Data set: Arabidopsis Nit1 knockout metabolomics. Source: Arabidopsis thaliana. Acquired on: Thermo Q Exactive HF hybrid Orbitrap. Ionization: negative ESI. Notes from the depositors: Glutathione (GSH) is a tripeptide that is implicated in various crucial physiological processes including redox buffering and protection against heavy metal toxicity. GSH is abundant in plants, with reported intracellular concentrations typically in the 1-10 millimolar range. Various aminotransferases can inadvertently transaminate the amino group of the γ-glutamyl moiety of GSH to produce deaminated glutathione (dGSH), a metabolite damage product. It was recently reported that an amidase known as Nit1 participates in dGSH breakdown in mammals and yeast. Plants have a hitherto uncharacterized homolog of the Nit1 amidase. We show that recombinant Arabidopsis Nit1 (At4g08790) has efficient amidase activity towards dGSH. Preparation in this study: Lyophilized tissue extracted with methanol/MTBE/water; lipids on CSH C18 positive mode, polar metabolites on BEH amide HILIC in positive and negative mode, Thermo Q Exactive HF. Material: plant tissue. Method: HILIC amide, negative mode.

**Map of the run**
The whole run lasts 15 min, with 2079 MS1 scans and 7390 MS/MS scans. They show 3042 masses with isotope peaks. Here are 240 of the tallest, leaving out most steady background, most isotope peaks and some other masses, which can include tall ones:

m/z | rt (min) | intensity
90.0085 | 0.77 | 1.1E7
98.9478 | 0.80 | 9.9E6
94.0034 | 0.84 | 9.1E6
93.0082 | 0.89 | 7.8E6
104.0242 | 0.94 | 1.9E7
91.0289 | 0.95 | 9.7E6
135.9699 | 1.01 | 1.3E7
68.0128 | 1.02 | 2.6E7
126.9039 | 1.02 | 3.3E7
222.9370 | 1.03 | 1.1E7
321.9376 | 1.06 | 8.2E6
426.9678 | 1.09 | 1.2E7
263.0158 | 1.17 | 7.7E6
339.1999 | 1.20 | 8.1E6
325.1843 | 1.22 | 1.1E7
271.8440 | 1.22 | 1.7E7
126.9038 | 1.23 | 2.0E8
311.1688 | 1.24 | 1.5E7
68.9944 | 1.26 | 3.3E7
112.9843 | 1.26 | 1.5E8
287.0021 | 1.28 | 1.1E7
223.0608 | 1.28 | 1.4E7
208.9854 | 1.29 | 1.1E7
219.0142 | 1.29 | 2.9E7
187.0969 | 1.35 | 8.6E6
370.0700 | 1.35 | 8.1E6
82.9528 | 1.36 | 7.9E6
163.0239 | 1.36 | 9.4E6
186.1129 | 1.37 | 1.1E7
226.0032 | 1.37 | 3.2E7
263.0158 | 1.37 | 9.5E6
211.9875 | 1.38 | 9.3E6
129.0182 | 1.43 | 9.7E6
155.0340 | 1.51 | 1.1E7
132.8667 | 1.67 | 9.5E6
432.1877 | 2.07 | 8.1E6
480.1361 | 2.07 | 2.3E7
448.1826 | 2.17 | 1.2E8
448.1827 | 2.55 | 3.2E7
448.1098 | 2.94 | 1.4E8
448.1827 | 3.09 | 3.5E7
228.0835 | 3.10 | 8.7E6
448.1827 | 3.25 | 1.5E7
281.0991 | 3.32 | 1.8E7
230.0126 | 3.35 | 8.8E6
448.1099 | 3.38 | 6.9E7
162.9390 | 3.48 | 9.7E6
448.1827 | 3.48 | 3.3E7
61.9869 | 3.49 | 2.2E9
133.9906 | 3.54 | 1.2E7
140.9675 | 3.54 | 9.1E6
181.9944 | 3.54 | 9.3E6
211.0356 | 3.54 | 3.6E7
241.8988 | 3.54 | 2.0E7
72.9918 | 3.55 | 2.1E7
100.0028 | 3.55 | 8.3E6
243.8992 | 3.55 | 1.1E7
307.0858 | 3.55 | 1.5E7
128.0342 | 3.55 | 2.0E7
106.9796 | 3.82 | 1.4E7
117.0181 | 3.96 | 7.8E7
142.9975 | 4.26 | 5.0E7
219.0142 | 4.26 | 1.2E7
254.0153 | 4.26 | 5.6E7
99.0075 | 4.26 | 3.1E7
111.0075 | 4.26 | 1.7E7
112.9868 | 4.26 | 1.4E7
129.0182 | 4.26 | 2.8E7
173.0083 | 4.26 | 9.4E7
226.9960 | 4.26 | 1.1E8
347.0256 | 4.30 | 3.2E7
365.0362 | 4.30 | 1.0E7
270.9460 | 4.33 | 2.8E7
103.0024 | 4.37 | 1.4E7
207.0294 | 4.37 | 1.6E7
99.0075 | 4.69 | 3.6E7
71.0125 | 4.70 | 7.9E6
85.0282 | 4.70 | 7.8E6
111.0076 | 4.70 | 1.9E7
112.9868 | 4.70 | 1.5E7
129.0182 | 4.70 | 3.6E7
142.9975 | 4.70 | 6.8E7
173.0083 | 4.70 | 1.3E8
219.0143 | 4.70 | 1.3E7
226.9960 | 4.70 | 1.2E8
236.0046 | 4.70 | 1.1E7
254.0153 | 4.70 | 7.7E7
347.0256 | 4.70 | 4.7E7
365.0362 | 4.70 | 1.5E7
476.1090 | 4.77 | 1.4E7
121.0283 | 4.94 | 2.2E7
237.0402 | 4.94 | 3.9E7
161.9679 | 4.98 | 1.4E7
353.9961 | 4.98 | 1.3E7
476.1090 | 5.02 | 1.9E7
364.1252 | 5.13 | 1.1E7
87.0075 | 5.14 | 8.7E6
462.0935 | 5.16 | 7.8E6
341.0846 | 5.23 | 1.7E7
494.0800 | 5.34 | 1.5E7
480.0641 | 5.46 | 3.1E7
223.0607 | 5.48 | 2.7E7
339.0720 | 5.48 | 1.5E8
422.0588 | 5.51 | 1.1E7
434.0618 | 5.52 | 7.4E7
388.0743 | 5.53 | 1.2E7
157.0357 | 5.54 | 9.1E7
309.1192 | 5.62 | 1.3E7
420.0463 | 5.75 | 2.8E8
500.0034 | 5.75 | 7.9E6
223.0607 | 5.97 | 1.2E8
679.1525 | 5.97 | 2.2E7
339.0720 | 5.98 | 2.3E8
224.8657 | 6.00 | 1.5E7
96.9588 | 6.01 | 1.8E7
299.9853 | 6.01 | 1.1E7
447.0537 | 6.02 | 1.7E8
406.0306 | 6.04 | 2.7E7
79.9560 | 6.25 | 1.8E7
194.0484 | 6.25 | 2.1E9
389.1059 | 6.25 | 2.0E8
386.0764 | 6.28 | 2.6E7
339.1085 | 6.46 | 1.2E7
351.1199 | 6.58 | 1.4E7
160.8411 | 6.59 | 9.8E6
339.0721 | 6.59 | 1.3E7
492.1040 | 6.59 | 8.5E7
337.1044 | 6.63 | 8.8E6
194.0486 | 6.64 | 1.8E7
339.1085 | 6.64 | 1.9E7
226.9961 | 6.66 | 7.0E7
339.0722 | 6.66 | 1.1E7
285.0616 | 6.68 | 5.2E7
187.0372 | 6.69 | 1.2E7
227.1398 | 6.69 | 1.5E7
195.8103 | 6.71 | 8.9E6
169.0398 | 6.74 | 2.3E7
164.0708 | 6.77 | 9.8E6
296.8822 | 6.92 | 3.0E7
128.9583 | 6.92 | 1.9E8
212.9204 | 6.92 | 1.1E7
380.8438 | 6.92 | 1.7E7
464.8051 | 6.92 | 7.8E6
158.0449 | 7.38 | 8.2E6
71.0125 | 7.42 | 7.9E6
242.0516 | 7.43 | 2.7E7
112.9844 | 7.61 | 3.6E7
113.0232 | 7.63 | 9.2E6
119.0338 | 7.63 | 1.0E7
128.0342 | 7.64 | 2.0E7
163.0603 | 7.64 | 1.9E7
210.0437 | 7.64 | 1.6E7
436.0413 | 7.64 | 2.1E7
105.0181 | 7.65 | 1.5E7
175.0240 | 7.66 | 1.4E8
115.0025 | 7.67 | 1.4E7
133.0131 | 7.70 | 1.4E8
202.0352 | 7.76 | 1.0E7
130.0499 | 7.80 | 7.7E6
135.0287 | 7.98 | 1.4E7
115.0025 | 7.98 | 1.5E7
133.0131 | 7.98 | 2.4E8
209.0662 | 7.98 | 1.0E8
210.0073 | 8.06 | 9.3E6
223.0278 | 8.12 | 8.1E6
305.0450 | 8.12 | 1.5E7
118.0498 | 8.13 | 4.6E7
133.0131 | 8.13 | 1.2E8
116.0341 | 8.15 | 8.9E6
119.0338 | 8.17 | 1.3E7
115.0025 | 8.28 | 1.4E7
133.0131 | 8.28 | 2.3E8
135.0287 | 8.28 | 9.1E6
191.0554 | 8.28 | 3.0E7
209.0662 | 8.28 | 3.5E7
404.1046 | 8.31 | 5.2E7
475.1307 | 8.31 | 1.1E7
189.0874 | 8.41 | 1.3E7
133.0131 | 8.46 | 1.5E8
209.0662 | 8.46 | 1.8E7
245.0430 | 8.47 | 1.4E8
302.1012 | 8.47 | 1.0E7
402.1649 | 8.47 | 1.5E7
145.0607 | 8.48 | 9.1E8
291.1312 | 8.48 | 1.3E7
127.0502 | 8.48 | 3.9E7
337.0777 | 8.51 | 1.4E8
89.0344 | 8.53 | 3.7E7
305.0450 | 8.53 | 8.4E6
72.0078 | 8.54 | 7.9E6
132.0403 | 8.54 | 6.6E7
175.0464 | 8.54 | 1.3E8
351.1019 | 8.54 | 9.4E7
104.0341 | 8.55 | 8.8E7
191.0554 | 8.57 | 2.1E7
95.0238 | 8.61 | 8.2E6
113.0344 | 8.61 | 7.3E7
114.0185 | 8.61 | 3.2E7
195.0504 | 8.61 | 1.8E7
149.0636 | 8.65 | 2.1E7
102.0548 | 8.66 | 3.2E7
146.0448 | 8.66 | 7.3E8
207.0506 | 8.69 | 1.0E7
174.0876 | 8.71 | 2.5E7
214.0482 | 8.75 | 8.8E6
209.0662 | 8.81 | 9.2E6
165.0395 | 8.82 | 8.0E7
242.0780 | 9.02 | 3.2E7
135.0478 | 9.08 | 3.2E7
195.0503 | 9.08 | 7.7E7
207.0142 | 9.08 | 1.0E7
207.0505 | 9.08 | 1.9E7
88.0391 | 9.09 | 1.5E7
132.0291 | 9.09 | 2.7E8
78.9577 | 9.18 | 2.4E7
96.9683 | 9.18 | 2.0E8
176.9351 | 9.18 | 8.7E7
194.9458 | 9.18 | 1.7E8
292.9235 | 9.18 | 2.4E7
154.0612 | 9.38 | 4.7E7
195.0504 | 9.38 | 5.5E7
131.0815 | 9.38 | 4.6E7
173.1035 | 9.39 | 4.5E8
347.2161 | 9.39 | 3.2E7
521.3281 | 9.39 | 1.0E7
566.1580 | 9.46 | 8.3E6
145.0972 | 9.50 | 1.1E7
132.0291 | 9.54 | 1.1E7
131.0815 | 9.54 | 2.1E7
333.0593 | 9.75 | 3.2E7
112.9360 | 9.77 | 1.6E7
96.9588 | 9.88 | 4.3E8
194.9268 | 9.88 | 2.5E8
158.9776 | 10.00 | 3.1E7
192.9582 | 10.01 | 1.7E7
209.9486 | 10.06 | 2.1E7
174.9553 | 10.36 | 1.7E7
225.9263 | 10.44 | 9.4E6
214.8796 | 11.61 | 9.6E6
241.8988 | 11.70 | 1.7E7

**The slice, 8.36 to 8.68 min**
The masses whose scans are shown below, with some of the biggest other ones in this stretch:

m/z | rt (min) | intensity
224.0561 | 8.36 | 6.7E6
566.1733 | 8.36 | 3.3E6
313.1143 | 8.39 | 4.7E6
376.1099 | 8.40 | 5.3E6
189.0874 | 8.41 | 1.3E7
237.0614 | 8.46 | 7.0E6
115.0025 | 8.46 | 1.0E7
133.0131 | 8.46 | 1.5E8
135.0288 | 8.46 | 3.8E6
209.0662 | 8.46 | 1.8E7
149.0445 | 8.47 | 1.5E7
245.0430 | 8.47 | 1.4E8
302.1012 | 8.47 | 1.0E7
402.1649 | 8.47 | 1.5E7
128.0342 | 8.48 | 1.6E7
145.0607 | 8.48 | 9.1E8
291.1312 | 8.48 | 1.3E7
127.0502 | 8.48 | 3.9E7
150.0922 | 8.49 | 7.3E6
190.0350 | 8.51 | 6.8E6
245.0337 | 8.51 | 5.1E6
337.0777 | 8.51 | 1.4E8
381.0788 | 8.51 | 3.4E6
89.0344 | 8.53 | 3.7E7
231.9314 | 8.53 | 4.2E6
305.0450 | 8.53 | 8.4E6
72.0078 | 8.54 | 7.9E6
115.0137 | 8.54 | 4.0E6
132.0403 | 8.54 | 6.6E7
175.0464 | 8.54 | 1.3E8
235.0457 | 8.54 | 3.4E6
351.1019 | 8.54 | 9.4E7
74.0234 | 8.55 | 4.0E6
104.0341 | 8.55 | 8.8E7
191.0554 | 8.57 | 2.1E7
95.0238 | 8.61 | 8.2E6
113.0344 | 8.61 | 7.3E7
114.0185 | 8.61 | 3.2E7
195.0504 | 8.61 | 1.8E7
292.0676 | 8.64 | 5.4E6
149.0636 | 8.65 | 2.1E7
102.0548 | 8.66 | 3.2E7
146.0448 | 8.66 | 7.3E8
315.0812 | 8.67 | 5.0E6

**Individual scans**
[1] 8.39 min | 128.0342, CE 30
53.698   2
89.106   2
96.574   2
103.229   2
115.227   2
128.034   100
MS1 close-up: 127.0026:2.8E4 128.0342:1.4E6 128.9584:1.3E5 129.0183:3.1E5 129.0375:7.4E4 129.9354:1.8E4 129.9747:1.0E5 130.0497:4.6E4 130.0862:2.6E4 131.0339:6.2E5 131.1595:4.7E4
Best ion formula, uncertain: C5H6NO3-. This scan alone may not settle the call.

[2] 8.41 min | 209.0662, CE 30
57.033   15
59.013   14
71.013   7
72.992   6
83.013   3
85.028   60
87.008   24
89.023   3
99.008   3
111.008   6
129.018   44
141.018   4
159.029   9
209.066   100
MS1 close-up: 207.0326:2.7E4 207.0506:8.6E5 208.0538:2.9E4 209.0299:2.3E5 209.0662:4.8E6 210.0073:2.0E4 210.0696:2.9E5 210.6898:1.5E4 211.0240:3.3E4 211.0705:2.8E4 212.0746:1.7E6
Likely formula C7H14O7 ([M-H]-, ion C7H13O7-).
Ranked candidates for C7H14O7 [M-H]-: 0.12 2,4,5,6-tetrahydroxy-3-methoxyhexanoic acid, COC(C(O)C(=O)O)C(O)C(O)CO (in silico) | 0.03 COC(CO)C(O)C(O)C(O)C(=O)O (in silico) | 0.85 something else
Peak formulas, by exact mass: 57.033 C3H5O- (C4H8O6 lost) | 59.013 C2H3O2- (C5H10O5 lost) | 71.013 C3H3O2- (C4H10O5 lost) | 72.992 C2HO3- (C5H12O4 lost) | 83.013 C4H3O2- | 85.028 C4H5O2- (C3H8O5 lost) | 87.008 C3H3O3- (C4H10O4 lost) | 89.023 C3H5O3- (C4H8O4 lost) | 99.008 C4H3O3- | 111.008 C5H3O3- | 129.018 C5H5O4- | 141.018 C6H5O4- | 159.029 C6H7O5- | 209.066 precursor

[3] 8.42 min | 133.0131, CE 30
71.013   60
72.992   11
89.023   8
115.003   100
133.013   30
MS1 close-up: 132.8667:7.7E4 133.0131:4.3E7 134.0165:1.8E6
The ion is C4H5O5-.
Peak formulas, by exact mass: 71.013 C3H3O2- (CH2O3 lost) | 72.992 C2HO3- (C2H4O2 lost) | 89.023 C3H5O3- (CO2 lost) | 115.003 C4H3O4- (H2O lost) | 133.013 precursor

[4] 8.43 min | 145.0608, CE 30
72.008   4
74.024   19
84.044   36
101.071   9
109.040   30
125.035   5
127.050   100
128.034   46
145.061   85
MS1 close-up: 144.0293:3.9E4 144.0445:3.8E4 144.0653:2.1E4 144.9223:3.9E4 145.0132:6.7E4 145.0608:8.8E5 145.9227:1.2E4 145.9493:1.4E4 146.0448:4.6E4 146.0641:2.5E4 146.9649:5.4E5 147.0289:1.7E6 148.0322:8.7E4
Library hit: Glutamine; C5H10N2O3; [M-H]-; NC(=O)CCC(N)C(=O)O. Compound class: Organic acids and derivatives > Carboxylic acids and derivatives.
Peak formulas, by exact mass: 74.024 C2H4NO2- glycinate | 84.044 C4H6NO- (CH3NO2 lost) | 101.071 C4H9N2O- (CO2 lost) | 109.040 C5H5N2O- (2 H2O lost) | 127.050 C5H7N2O2- (H2O lost) | 128.034 C5H6NO3- (NH3 lost) | 145.061 precursor

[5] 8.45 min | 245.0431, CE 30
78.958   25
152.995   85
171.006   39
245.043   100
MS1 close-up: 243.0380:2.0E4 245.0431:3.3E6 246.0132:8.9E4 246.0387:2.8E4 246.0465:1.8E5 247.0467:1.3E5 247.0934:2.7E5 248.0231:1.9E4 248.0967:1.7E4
Appears at about the same time as scan 2, and the two masses fit one molecule, C7H14O7, as [M-H]- there and [M+Cl]- here. Without that clue: The ion is C6H14O8P-.
Peak formulas, by exact mass: 78.958 O3P- (C6H14O5 lost) | 152.995 C3H6O5P- (C3H8O3 lost) | 171.006 C3H8O6P- (C3H6O2 lost) | 245.043 precursor

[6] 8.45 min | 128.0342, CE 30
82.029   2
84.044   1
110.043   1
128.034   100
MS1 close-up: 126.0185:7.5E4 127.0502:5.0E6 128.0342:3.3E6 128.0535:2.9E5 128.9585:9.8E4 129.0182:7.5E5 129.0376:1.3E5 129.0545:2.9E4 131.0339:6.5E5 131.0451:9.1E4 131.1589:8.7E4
The ion is C5H6NO3-.
Peak formulas, by exact mass: 82.029 C4H4NO- (CH2O2 lost) | 84.044 C4H6NO- (CO2 lost) | 128.034 precursor

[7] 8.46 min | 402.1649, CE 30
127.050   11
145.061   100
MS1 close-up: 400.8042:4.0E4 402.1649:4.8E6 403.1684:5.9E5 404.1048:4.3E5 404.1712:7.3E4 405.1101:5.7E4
Candidate ion formulas, none certain: C20H24N3O6-, score 0.18.

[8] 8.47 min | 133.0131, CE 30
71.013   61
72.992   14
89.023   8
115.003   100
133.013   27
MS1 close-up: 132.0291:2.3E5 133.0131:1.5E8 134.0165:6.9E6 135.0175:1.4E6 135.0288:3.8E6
The ion is C4H5O5-.
Peak formulas, by exact mass: 71.013 C3H3O2- (CH2O3 lost) | 72.992 C2HO3- (C2H4O2 lost) | 89.023 C3H5O3- (CO2 lost) | 115.003 C4H3O4- (H2O lost) | 133.013 precursor

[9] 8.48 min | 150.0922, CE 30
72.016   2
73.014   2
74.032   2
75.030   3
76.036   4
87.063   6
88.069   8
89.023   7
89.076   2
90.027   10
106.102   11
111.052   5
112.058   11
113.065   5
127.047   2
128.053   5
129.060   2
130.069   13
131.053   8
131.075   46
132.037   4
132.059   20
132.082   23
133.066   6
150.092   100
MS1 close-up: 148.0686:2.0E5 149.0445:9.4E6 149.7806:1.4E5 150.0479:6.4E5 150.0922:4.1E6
Mass differences fit CO2 to 106.102.

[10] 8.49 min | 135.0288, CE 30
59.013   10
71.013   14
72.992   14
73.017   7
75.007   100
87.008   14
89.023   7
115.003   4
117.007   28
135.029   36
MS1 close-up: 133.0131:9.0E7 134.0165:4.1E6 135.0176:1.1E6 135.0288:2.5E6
Tentative: Threonic acid (C4H8O5, [M-H]-), O=C(O)C(O)C(O)CO, or a close isomer. (Organic oxygen compounds / Organooxygen compounds).
Peak formulas, by exact mass: 59.013 C2H3O2- (C2H4O3 lost) | 71.013 C3H3O2- (CH2O2 + H2O lost) | 72.992 C2HO3- (C2H6O2 lost) | 75.007 C2H3O3- (C2H4O2 lost) | 87.008 C3H3O3- (CH4O2 lost) | 89.023 C3H5O3- (CH2O2 lost) | 135.029 precursor

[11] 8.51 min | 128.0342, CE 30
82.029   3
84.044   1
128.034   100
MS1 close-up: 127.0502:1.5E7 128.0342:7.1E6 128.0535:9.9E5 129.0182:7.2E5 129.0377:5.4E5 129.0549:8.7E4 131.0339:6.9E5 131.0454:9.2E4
The ion is C5H6NO3-. Class: Carboxylic acids and derivatives.
Peak formulas, by exact mass: 82.029 C4H4NO- (CH2O2 lost) | 84.044 C4H6NO- (CO2 lost) | 128.034 precursor

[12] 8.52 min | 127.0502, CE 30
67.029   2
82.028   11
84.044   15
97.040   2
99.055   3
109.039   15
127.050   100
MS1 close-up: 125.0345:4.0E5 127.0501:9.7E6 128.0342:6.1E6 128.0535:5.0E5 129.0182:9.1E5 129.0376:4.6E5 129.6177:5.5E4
Comes out with scan 4, which has this ion among its fragments, so it may be a piece broken off in the ion source. Going by this scan only: The ion is C5H7N2O2-.
Peak formulas, by exact mass: 67.029 C3H3N2- (C2H4O2 lost) | 82.028 C4H4NO- (CH3NO lost) | 84.044 C4H6NO- (HNCO lost) | 97.040 C4H5N2O- (CH2O lost) | 99.055 C4H7N2O- (CO lost) | 109.039 C5H5N2O- (H2O lost) | 127.050 precursor

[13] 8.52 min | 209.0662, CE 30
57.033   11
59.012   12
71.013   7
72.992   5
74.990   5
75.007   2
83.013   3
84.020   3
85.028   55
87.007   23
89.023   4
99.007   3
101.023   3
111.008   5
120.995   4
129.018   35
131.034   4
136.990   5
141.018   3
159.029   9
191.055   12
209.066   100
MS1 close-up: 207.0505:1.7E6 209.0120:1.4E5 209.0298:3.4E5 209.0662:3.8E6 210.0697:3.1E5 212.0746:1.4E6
The ion is C7H13O7-.
Peak formulas, by exact mass: 57.033 C3H5O- (C4H8O6 lost) | 59.012 C2H3O2- (C5H10O5 lost) | 71.013 C3H3O2- (C4H10O5 lost) | 72.992 C2HO3- (C5H12O4 lost) | 75.007 C2H3O3- (C5H10O4 lost) | 83.013 C4H3O2- | 85.028 C4H5O2- (C3H8O5 lost) | 87.007 C3H3O3- (C4H10O4 lost) | 89.023 C3H5O3- (C4H8O4 lost) | 99.007 C4H3O3- | 101.023 C4H5O3- (C3H8O4 lost) | 111.008 C5H3O3- | 129.018 C5H5O4- | 131.034 C5H7O4- (C2H6O3 lost) | 141.018 C6H5O4- | 159.029 C6H7O5- | 191.055 C7H11O6- (H2O lost) | 209.066 precursor

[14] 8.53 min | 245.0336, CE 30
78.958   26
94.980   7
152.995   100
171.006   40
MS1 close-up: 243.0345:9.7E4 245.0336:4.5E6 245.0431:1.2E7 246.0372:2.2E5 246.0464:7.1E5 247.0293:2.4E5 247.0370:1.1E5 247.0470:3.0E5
Candidate ion formulas, none certain: C6H15O6P2-, score 0.73. Top candidate: [M-H]- of C6H16O6P2. The spectrum may be mixed.

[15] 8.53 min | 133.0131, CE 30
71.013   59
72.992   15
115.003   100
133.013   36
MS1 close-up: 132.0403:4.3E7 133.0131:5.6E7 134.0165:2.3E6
The ion is C4H5O5-.
Peak formulas, by exact mass: 71.013 C3H3O2- (CH2O3 lost) | 72.992 C2HO3- (C2H4O2 lost) | 115.003 C4H3O4- (H2O lost) | 133.013 precursor

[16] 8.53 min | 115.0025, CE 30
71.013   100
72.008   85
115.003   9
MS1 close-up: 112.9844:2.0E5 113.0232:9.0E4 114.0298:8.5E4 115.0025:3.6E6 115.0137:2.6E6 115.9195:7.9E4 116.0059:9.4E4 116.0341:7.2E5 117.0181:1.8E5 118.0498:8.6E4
Likely formula C4H4O4 ([M-H]-, ion C4H3O4-). This scan alone may not settle the call.
Ranked candidates for C4H4O4 [M-H]-: 0.14 Fumaric acid, O=C(O)C=CC(=O)O | 0.86 something else
Peak formulas, by exact mass: 71.013 C3H3O2- (CO2 lost) | 115.003 precursor

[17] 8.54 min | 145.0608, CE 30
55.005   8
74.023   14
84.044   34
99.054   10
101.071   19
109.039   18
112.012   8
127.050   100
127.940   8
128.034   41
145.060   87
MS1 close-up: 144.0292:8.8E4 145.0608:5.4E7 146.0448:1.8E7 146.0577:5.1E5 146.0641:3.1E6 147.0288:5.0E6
C5H10N2O3, seen as [M-H]-. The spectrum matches Glutamine, NC(=O)CCC(N)C(=O)O (MSI level 2). Belongs to Carboxylic acids and derivatives.
Peak formulas, by exact mass: 74.023 C2H4NO2- glycinate | 84.044 C4H6NO- (CH3NO2 lost) | 101.071 C4H9N2O- (CO2 lost) | 109.039 C5H5N2O- (2 H2O lost) | 127.050 C5H7N2O2- (H2O lost) | 128.034 C5H6NO3- (NH3 lost) | 145.060 precursor

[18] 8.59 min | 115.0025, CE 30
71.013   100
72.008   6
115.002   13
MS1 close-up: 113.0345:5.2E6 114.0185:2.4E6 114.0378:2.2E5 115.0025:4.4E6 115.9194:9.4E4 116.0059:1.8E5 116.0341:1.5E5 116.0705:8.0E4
Likely formula C4H4O4 ([M-H]-, ion C4H3O4-). This scan alone may not settle the call.
Ranked candidates for C4H4O4 [M-H]-: 0.10 Fumaric acid, O=C(O)C=CC(=O)O | 0.90 something else
Peak formulas, by exact mass: 71.013 C3H3O2- (CO2 lost) | 115.002 precursor

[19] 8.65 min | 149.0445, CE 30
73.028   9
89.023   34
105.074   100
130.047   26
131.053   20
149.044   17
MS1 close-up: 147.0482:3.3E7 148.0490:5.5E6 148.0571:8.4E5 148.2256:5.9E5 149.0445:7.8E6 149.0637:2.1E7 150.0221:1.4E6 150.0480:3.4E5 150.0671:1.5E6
The ion is C5H9O5-. Much of the strong signal is not assigned to this ion. The spectrum may be mixed.

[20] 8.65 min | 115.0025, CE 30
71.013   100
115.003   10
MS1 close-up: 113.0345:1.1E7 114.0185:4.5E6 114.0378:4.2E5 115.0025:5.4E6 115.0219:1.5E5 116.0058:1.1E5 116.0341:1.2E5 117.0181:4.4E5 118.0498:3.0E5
Likely formula C4H4O4 ([M-H]-, ion C4H3O4-). This scan alone may not settle the call.
Ranked candidates for C4H4O4 [M-H]-: 0.10 Fumaric acid, O=C(O)C=CC(=O)O | 0.90 something else
Peak formulas, by exact mass: 71.013 C3H3O2- (CO2 lost) | 115.003 precursor

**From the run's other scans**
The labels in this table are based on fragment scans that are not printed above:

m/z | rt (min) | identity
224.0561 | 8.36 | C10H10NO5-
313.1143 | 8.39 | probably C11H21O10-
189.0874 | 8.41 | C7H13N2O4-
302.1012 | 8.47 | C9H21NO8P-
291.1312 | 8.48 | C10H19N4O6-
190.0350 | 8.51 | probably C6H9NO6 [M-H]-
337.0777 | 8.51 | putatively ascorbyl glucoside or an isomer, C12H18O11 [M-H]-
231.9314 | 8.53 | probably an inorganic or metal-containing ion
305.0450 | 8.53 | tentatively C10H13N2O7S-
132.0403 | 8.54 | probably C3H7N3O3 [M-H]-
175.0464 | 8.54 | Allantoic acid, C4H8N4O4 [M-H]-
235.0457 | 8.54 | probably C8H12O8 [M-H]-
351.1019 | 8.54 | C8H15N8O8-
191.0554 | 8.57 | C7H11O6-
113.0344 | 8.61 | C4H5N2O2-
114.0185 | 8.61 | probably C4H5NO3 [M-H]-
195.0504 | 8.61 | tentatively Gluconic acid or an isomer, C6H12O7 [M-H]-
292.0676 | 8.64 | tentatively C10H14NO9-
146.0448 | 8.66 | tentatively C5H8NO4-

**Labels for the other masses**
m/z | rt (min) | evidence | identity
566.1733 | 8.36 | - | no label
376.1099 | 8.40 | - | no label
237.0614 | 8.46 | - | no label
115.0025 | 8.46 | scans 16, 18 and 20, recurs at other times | probably C4H4O4 [M-H]- (perhaps background, or a peak's tail)
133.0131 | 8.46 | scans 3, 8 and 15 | C4H5O5-
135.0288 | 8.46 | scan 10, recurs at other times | tentatively Threonic acid or an isomer, C4H8O5 [M-H]- (perhaps background, or a peak's tail)
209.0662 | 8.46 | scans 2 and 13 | probably C7H14O7 [M-H]-
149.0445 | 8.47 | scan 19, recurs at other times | probably C5H9O5- (the spectrum may be mixed) (perhaps background, or a peak's tail)
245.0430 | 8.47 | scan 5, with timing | C6H14O8P-, though it may just be [M+Cl]- of the molecule that gives 209.0662 (C7H14O7)
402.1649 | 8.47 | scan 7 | no label
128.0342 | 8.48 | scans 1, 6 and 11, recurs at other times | tentatively C5H6NO3- (perhaps background, or a peak's tail)
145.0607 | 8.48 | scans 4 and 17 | putatively Glutamine, C5H10N2O3 [M-H]-
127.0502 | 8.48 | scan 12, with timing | C5H7N2O2-, probably an in-source fragment of the molecule that gives 145.0607 (putatively Glutamine)
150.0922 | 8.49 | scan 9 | no label
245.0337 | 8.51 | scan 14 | no label
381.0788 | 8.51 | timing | probably [2M-H]- of the molecule that gives 190.0350 (C6H9NO6)
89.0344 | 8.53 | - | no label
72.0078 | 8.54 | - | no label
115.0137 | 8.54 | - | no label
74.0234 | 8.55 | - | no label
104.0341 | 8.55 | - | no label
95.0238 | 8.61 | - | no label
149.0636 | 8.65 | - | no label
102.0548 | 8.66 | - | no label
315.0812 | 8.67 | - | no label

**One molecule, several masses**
- At 8.48 min, 2 masses probably come from one molecule, putatively Glutamine (C5H10N2O3): 145.0607 [M-H]- and 127.0502 fragment.
- At 8.51 min, 2 masses probably come from one molecule, C6H9NO6: 190.0350 [M-H]- and 381.0788 [2M-H]-.